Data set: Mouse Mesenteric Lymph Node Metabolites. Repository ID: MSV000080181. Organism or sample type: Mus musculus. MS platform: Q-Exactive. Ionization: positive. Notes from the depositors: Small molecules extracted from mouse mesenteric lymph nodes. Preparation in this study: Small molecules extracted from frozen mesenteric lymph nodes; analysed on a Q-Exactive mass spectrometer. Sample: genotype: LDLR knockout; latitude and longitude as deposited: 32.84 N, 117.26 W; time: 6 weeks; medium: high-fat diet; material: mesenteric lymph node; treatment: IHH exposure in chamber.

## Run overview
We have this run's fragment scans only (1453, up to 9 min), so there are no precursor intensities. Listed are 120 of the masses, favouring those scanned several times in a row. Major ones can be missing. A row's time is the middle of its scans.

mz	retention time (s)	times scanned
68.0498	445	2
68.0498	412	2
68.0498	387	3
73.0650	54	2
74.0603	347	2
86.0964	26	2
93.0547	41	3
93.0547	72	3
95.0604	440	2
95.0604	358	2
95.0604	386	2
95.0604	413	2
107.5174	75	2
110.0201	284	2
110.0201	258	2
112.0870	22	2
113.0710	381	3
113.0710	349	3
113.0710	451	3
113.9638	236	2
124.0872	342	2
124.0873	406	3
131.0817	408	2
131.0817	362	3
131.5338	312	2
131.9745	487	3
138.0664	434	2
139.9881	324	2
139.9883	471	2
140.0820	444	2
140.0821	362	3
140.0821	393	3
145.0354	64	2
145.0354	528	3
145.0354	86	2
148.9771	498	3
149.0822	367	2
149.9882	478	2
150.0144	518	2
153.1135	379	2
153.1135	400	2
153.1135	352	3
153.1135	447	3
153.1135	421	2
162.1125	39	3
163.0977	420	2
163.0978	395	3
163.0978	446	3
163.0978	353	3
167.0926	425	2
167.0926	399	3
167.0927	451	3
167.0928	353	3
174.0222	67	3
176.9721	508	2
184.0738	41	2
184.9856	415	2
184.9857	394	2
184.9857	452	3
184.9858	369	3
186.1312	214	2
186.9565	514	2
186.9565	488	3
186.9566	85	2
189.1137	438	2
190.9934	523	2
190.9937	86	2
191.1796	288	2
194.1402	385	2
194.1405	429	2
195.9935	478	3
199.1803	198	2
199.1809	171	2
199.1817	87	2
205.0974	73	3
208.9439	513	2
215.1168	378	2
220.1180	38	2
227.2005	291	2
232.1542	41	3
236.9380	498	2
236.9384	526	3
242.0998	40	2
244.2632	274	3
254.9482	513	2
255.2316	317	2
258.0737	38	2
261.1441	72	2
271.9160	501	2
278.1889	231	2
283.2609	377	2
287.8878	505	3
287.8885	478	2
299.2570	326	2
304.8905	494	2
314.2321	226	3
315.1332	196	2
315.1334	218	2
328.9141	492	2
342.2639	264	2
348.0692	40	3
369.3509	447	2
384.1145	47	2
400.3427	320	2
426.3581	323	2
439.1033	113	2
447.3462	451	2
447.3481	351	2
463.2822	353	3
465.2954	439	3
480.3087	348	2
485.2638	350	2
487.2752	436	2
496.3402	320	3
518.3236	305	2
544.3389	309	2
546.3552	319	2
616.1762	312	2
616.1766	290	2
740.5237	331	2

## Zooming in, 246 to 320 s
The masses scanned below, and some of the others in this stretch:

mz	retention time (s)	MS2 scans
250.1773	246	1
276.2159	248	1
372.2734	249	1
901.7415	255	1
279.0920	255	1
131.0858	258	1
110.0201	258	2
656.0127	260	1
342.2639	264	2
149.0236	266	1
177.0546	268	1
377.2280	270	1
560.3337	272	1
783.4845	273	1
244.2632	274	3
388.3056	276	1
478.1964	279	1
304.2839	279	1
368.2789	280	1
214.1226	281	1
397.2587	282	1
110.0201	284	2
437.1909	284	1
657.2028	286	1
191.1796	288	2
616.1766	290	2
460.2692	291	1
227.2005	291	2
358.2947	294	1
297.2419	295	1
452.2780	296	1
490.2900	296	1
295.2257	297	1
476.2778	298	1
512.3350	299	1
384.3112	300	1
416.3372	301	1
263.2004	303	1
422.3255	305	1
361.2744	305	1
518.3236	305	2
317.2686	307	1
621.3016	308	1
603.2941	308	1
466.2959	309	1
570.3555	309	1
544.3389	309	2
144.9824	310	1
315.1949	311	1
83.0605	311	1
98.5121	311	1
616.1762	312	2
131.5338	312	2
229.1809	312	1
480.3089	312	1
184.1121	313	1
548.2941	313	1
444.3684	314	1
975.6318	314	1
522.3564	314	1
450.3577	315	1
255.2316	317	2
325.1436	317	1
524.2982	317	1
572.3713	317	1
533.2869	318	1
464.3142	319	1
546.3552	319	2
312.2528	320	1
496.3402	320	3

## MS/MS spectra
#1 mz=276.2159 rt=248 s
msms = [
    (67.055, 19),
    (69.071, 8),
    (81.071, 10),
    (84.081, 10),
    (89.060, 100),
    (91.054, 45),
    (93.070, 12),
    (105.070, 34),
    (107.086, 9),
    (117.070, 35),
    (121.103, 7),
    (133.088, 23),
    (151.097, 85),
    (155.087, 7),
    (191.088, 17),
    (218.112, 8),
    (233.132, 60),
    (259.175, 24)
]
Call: By mass alone: 89.060 C4H9O2+, 84.081 C5H10N+, 69.071 C5H9+, 67.055 C5H7+. Possible markers: 89.060 (polyethylene glycol unit). Formula: undetermined. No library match.

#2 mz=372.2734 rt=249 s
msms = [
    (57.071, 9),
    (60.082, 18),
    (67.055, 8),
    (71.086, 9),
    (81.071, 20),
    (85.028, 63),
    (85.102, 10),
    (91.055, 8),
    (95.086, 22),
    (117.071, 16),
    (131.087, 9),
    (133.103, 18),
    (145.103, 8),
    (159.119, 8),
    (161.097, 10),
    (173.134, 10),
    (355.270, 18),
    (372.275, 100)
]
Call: Fragments are those of a acylcarnitine. Mass fits CAR 13:1;O, C20H37NO5, as [M+H]+. The places of the oxygens and of any double bond are not determined.
Peak formulas, by exact mass: 57.071 C4H9+ | 60.082 C3H10N+ | 67.055 C5H7+ | 71.086 C5H11+ | 81.071 C6H9+ | 85.028 C4H5O2+ | 85.102 C6H13+ | 91.055 C7H7+ | 95.086 C7H11+ | 117.071 C9H9+ | 161.097 C11H13O+ | 372.275 C20H38NO5+ precursor

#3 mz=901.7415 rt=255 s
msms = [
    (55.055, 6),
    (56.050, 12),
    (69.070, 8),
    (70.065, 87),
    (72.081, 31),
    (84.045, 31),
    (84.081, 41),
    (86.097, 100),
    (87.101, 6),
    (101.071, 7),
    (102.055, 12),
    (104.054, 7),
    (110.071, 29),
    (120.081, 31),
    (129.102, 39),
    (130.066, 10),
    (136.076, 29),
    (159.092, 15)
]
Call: By mass alone: 159.092 C10H11N2+, 130.066 C9H8N+, 120.081 C8H10N+, 102.055 C4H8NO2+, 101.071 C4H9N2O+, 86.097 C5H12N+, 84.081 C5H10N+, 84.045 C4H6NO+, 72.081 C4H10N+, 70.065 C4H8N+, 69.070 C5H9+, 56.050 C3H6N+, 55.055 C4H7+. Possible markers: 159.092 (tryptophan immonium), 120.081 (phenylalanine immonium), 86.097 (leucine or isoleucine immonium). Formula: undetermined. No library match.

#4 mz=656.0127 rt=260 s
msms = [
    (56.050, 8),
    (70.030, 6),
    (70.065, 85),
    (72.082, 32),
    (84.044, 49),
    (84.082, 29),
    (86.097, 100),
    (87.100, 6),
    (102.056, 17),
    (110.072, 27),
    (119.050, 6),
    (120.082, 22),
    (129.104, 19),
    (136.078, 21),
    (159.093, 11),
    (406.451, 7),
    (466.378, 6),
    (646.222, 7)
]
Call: By mass alone: 102.056 C4H8NO2+, 86.097 C5H12N+, 84.082 C5H10N+, 84.044 C4H6NO+, 72.082 C4H10N+, 70.065 C4H8N+, 70.030 C3H4NO+, 56.050 C3H6N+. Possible markers: 86.097 (leucine or isoleucine immonium), 84.082 (lysine or pipecolate immonium), 84.044 (glutamate or glutamine fragment). Formula: undetermined. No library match.

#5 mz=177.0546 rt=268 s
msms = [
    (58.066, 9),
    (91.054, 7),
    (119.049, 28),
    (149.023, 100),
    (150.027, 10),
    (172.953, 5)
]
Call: Composition C10H9O3+; not identified further. Possibly formed in the source.
Peak formulas, by exact mass: 91.054 C7H7+ | 119.049 C8H7O+ | 149.023 C8H5O3+

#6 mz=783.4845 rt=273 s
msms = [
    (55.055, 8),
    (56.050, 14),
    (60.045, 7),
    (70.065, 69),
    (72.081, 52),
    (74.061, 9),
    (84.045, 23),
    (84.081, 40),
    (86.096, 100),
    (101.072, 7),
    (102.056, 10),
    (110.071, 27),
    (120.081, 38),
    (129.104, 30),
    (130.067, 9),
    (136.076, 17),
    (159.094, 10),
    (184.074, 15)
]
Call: By mass alone: 120.081 C8H10N+, 102.056 C4H8NO2+, 101.072 C4H9N2O+, 86.096 C5H12N+, 84.081 C5H10N+, 84.045 C4H6NO+, 74.061 C3H8NO+, 72.081 C4H10N+, 70.065 C4H8N+, 60.045 C2H6NO+, 56.050 C3H6N+, 55.055 C4H7+. Possible markers: 120.081 (phenylalanine immonium), 84.081 (lysine or pipecolate immonium), 84.045 (glutamate or glutamine fragment). Formula: undetermined. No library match.

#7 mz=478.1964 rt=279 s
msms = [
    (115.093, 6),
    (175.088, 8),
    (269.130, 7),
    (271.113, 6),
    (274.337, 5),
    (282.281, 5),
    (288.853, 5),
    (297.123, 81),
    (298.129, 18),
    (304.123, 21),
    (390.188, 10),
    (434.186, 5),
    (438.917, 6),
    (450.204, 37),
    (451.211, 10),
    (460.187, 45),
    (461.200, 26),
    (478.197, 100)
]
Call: Composition C26H28N3O6+; not identified further.
Peak formulas, by exact mass: 175.088 C10H11N2O+ | 269.130 C16H17N2O2+ | 271.113 C20H15O+ | 297.123 C17H17N2O3+ | 304.123 C24H16+• | 450.204 C25H28N3O5+ | 460.187 C26H26N3O5+ | 478.197 C26H28N3O6+ precursor

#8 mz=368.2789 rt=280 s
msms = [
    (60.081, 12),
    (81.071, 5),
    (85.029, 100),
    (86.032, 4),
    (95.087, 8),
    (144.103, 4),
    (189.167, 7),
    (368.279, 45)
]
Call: Composition C21H38NO4+; not identified further.
Peak formulas, by exact mass: 60.081 C3H10N+ | 81.071 C6H9+ | 85.029 C4H5O2+ | 95.087 C7H11+ | 144.103 C7H14NO2+ | 368.279 C21H38NO4+ precursor

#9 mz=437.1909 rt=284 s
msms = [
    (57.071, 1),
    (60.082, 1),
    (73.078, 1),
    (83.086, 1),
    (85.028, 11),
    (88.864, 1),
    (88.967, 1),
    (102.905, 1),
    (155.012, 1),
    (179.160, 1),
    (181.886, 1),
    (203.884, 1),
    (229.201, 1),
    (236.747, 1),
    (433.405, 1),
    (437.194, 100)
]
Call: By mass alone: 85.028 C4H5O2+, 83.086 C6H11+, 60.082 C3H10N+, 57.071 C4H9+. Possible markers: 85.028 (the acylcarnitine marker). Formula: undetermined. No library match.

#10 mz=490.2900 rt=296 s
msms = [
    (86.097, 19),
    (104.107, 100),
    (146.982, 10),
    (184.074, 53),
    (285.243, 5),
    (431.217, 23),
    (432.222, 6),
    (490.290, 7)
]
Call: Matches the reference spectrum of LPC 14:0: C22H46NO7P, ion [M+Na]+. The spectrum gives chain length, not branching or attachment site.
Peak formulas, by exact mass: 86.097 C5H12N+ | 104.107 C5H14NO+ | 146.982 C2H5NaO4P+ | 285.243 C17H33O3+ | 431.217 C19H37NaO7P+ | 490.290 C22H46NNaO7P+ precursor

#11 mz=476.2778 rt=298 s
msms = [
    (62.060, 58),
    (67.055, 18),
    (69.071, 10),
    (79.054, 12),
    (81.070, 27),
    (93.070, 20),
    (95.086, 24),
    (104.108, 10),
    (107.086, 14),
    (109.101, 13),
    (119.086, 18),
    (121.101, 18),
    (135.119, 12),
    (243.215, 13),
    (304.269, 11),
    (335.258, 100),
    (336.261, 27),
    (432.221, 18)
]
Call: Lipid: LPE 18:3 (C23H42NO7P, [M+H]+).
Peak formulas, by exact mass: 62.060 C2H8NO+ | 67.055 C5H7+ | 69.071 C5H9+ | 79.054 C6H7+ | 81.070 C6H9+ | 93.070 C7H9+ | 95.086 C7H11+ | 107.086 C8H11+ | 109.101 C8H13+ | 119.086 C9H11+ | 121.101 C9H13+ | 335.258 C21H35O3+

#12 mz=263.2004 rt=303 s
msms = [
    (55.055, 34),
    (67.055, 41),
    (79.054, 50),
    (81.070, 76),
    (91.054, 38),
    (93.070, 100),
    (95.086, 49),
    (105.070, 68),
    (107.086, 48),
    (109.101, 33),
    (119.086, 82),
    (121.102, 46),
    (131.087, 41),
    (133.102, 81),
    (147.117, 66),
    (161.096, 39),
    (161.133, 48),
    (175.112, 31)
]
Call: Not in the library, but it fragments like FA 20:4 offset by -42.0470 = -C3H6. That gives C17H26O2 ([M+H]+). Most simply C3H6 fewer (shorter chain), position undetermined. Treat the relationship as a lead only.
Peak formulas, by exact mass: 55.055 C4H7+ | 67.055 C5H7+ | 79.054 C6H7+ | 81.070 C6H9+ | 91.054 C7H7+ | 93.070 C7H9+ | 95.086 C7H11+ | 105.070 C8H9+ | 107.086 C8H11+ | 109.101 C8H13+ | 119.086 C9H11+ | 121.102 C9H13+ | 133.102 C10H13+ | 147.117 C11H15+ | 161.096 C11H13O+ | 161.133 C12H17+ | 175.112 C12H15O+

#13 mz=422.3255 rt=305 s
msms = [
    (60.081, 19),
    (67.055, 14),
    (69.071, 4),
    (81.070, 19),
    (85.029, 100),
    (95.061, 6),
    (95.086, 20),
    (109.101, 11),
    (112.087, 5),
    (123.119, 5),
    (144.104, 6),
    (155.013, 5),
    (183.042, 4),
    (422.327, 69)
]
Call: CAR 18:3, C25H43NO4, [M+H]+; acylcarnitine by its class-specific fragments. The chain is known only by its carbons and double bonds.
Peak formulas, by exact mass: 60.081 C3H10N+ | 67.055 C5H7+ | 69.071 C5H9+ | 81.070 C6H9+ | 85.029 C4H5O2+ | 95.086 C7H11+ | 109.101 C8H13+ | 422.327 C25H44NO4+ precursor

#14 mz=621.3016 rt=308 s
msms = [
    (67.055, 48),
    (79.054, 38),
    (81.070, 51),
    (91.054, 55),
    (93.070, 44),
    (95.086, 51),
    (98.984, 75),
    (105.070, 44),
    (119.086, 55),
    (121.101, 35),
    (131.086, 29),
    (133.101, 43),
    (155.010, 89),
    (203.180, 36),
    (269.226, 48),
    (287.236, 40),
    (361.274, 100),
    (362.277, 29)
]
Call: Tentatively the lipid LPI 20:4 (C29H49O12P, [M+H]+).
Peak formulas, by exact mass: 67.055 C5H7+ | 79.054 C6H7+ | 81.070 C6H9+ | 91.054 C7H7+ | 93.070 C7H9+ | 95.086 C7H11+ | 98.984 H4O4P+ | 105.070 C8H9+ | 119.086 C9H11+ | 121.101 C9H13+ | 131.086 C10H11+ | 133.101 C10H13+ | 155.010 C3H8O5P+ | 203.180 C15H23+ | 269.226 C20H29+ | 287.236 C20H31O+ | 361.274 C23H37O3+

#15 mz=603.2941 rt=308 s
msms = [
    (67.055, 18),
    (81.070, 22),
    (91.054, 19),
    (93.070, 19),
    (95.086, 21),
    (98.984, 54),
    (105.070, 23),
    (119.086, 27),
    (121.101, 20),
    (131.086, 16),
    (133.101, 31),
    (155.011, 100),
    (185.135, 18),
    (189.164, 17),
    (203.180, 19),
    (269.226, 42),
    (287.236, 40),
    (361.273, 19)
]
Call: Appears at about the same time as scan 14, and the two masses fit one molecule, C29H49O12P, as [M+H]+ there and [M+H-H2O]+ here. That would make the ion C29H48O11P+.
Peak formulas, by exact mass: 67.055 C5H7+ | 81.070 C6H9+ | 91.054 C7H7+ | 93.070 C7H9+ | 95.086 C7H11+ | 98.984 H4O4P+ | 105.070 C8H9+ | 119.086 C9H11+ | 121.101 C9H13+ | 131.086 C10H11+ | 133.101 C10H13+ | 155.011 C3H8O5P+ | 189.164 C14H21+ | 203.180 C15H23+ | 269.226 C20H29+ | 287.236 C20H31O+ | 361.273 C23H37O3+

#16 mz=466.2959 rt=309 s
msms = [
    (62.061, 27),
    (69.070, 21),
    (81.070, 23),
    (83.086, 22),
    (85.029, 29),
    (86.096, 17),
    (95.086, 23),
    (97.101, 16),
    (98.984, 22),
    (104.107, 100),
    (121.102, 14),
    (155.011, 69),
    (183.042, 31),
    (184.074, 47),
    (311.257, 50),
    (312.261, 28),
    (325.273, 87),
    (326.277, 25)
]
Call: Ion formula probably C22H45NO7P+. Class: Glycerophospholipids. This scan alone may not settle the call.
Peak formulas, by exact mass: 62.061 C2H8NO+ | 69.070 C5H9+ | 81.070 C6H9+ | 83.086 C6H11+ | 85.029 C4H5O2+ | 86.096 C5H12N+ | 95.086 C7H11+ | 97.101 C7H13+ | 98.984 H4O4P+ | 104.107 C5H14NO+ | 121.102 C9H13+ | 155.011 C3H8O5P+ | 183.042 C5H12O5P+ | 184.074 C5H15NO4P+ | 311.257 C19H35O3+ | 325.273 C20H37O3+

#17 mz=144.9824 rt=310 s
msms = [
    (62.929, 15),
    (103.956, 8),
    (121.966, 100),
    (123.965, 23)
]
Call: Likely inorganic or metal-containing ion.

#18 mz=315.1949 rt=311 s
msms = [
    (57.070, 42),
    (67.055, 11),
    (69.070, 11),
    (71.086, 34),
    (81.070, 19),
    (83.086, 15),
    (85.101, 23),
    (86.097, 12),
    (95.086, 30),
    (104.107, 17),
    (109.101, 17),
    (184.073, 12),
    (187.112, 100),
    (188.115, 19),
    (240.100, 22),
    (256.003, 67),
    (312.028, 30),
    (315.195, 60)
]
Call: By mass alone: 109.101 C8H13+, 104.107 C5H14NO+, 95.086 C7H11+, 86.097 C5H12N+, 85.101 C6H13+, 83.086 C6H11+, 81.070 C6H9+, 71.086 C5H11+, 69.070 C5H9+, 67.055 C5H7+, 57.070 C4H9+. Possible markers: 104.107 (choline). Formula: undetermined. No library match.

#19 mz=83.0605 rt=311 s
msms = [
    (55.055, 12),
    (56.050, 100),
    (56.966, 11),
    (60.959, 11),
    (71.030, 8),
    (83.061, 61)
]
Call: [M+H]+ of C4H6N2; best candidate, uncertain: Fomepizole, Cc1cn[nH]c1. Class: Azoles.
Possible structures for C4H6N2 [M+H]+ (probability): Fomepizole, Cc1cn[nH]c1, p=51% | 4-methylimidazole, Cc1cnc[nH]1, p=7% | not listed, p=42%
Peak formulas, by exact mass: 56.050 C3H6N+ | 83.061 C4H7N2+ precursor

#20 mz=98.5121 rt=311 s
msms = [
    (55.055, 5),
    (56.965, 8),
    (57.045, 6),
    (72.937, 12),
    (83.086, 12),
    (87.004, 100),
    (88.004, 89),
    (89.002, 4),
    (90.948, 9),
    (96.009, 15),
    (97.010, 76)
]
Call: Formula: undetermined. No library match.

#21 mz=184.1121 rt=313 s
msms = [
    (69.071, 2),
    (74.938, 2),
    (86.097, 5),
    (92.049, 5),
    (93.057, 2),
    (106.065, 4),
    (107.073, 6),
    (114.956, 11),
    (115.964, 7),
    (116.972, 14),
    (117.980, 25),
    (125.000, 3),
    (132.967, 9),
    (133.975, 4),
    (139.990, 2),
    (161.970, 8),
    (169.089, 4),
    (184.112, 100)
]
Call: Ion formula probably C13H14N+. This scan alone may not settle the call.

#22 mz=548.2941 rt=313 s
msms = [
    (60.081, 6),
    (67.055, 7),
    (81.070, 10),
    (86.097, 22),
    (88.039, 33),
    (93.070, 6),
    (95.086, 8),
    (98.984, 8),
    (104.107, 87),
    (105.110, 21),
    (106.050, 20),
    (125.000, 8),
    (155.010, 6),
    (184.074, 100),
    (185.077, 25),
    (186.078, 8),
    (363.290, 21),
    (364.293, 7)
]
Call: Tentatively the lipid LPS 20:3 (C26H46NO9P, [M+H]+). This scan alone may not settle the call.
Peak formulas, by exact mass: 60.081 C3H10N+ | 67.055 C5H7+ | 81.070 C6H9+ | 86.097 C5H12N+ | 88.039 C3H6NO2+ | 93.070 C7H9+ | 95.086 C7H11+ | 98.984 H4O4P+ | 104.107 C5H14NO+ | 106.050 C3H8NO3+ | 125.000 C2H6O4P+ | 155.010 C3H8O5P+ | 184.074 C5H15NO4P+ | 363.290 C23H39O3+

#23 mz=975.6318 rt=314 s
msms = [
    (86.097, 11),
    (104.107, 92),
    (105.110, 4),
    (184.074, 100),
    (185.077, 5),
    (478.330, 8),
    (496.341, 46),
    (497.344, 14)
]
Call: By mass alone: 104.107 C5H14NO+, 86.097 C5H12N+. Possible markers: 104.107 (choline). Formula: undetermined. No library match.

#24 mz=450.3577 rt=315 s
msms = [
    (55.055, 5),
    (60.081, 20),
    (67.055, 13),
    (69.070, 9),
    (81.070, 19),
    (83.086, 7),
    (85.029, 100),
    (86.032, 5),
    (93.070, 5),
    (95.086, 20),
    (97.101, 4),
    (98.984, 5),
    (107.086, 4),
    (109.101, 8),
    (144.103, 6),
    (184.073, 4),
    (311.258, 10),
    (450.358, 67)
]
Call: Composition C27H48NO4+; not identified further.
Peak formulas, by exact mass: 55.055 C4H7+ | 60.081 C3H10N+ | 67.055 C5H7+ | 69.070 C5H9+ | 81.070 C6H9+ | 83.086 C6H11+ | 85.029 C4H5O2+ | 93.070 C7H9+ | 95.086 C7H11+ | 97.101 C7H13+ | 107.086 C8H11+ | 109.101 C8H13+ | 144.103 C7H14NO2+ | 311.258 C19H35O3+

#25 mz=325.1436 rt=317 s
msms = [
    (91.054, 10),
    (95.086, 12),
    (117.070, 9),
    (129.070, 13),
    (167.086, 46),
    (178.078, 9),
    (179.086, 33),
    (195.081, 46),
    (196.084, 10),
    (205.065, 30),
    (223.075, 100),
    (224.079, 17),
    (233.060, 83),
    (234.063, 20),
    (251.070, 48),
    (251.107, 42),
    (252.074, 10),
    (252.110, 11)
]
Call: Ion C20H21O4+, likely [M+H]+ of C20H20O4; structure open.
Possible structures for C20H20O4 [M+H]+ (probability): diethyl (E)-2,3-diphenylbut-2-enedioate, CCOC(=O)C(=C(C(=O)OCC)c1ccccc1)c1ccccc1, p=34% | not listed, p=66%
Peak formulas, by exact mass: 91.054 C7H7+ | 95.086 C7H11+ | 117.070 C9H9+ | 129.070 C10H9+ | 167.086 C13H11+ | 179.086 C14H11+ | 195.081 C14H11O+ | 205.065 C15H9O+ | 223.075 C15H11O2+ | 251.070 C16H11O3+ | 251.107 C17H15O2+

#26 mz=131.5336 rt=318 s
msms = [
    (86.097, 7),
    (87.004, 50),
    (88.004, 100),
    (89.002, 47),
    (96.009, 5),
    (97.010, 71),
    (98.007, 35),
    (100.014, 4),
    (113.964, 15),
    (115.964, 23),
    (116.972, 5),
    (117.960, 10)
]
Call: Formula: undetermined. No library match.

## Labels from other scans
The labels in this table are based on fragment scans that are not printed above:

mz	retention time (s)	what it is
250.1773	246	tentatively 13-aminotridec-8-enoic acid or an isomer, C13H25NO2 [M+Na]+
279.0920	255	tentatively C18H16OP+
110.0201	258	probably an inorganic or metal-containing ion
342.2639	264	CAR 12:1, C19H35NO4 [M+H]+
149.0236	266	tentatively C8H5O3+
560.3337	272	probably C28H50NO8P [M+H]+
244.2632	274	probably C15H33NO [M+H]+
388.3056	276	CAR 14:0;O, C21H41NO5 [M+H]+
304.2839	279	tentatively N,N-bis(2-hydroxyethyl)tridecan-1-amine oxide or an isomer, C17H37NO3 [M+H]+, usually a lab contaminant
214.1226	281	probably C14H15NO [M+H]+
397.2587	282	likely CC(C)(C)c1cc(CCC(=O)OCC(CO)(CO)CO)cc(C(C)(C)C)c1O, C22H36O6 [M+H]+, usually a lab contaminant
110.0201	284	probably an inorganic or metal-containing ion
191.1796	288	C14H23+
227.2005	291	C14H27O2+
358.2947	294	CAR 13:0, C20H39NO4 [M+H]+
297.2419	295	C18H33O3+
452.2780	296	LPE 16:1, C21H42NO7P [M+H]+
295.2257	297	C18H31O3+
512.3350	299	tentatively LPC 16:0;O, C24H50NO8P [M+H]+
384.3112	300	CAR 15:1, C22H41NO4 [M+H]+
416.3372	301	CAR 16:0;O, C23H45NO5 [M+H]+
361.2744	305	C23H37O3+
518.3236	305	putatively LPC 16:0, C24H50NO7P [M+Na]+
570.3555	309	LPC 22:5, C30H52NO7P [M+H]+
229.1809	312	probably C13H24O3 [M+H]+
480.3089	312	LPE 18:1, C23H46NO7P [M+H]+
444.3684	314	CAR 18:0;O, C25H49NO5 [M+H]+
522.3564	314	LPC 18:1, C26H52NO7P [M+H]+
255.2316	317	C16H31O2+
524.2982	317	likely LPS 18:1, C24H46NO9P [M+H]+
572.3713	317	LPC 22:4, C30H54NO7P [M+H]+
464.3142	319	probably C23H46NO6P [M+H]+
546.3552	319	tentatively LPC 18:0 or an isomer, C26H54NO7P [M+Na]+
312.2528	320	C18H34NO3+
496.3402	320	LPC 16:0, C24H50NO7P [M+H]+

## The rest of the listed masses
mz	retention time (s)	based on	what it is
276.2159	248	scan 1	unknown
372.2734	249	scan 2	CAR 13:1;O, C20H37NO5 [M+H]+
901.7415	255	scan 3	unknown
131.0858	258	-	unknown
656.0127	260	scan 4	unknown
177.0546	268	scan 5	C10H9O3+
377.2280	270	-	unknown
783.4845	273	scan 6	unknown
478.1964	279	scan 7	C26H28N3O6+
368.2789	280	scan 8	C21H38NO4+
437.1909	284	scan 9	unknown
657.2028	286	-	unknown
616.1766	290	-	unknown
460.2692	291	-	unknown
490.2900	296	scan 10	putatively LPC 14:0, C22H46NO7P [M+Na]+
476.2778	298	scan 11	LPE 18:3, C23H42NO7P [M+H]+
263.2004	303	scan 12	probably C17H26O2 [M+H]+
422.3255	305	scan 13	CAR 18:3, C25H43NO4 [M+H]+
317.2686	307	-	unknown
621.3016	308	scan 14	tentatively LPI 20:4, C29H49O12P [M+H]+
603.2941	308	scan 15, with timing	probably [M+H-H2O]+ of the molecule that gives 621.3016 (tentatively LPI 20:4)
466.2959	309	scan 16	tentatively C22H45NO7P+
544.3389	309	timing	probably [M+Na]+ of the molecule that gives 522.3564 (LPC 18:1)
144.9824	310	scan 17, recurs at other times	probably an inorganic or metal-containing ion (perhaps background, or a peak's tail)
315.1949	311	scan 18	unknown
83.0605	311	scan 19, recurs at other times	tentatively Fomepizole, C4H6N2 [M+H]+ (perhaps background, or a peak's tail)
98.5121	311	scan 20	unknown
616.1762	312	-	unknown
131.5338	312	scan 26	unknown
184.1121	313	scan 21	tentatively C13H14N+
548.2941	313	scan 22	tentatively LPS 20:3, C26H46NO9P [M+H]+
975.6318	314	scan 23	unknown
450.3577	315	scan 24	C27H48NO4+
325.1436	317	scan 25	probably C20H20O4 [M+H]+
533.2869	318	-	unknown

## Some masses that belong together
- At 308 s, 2 masses probably come from one molecule, tentatively LPI 20:4 (C29H49O12P): 621.3016 [M+H]+ and 603.2941 [M+H-H2O]+.
- At 314 s, 2 masses probably come from one molecule, LPC 18:1 (C26H52NO7P): 522.3564 [M+H]+ and 544.3389 [M+Na]+.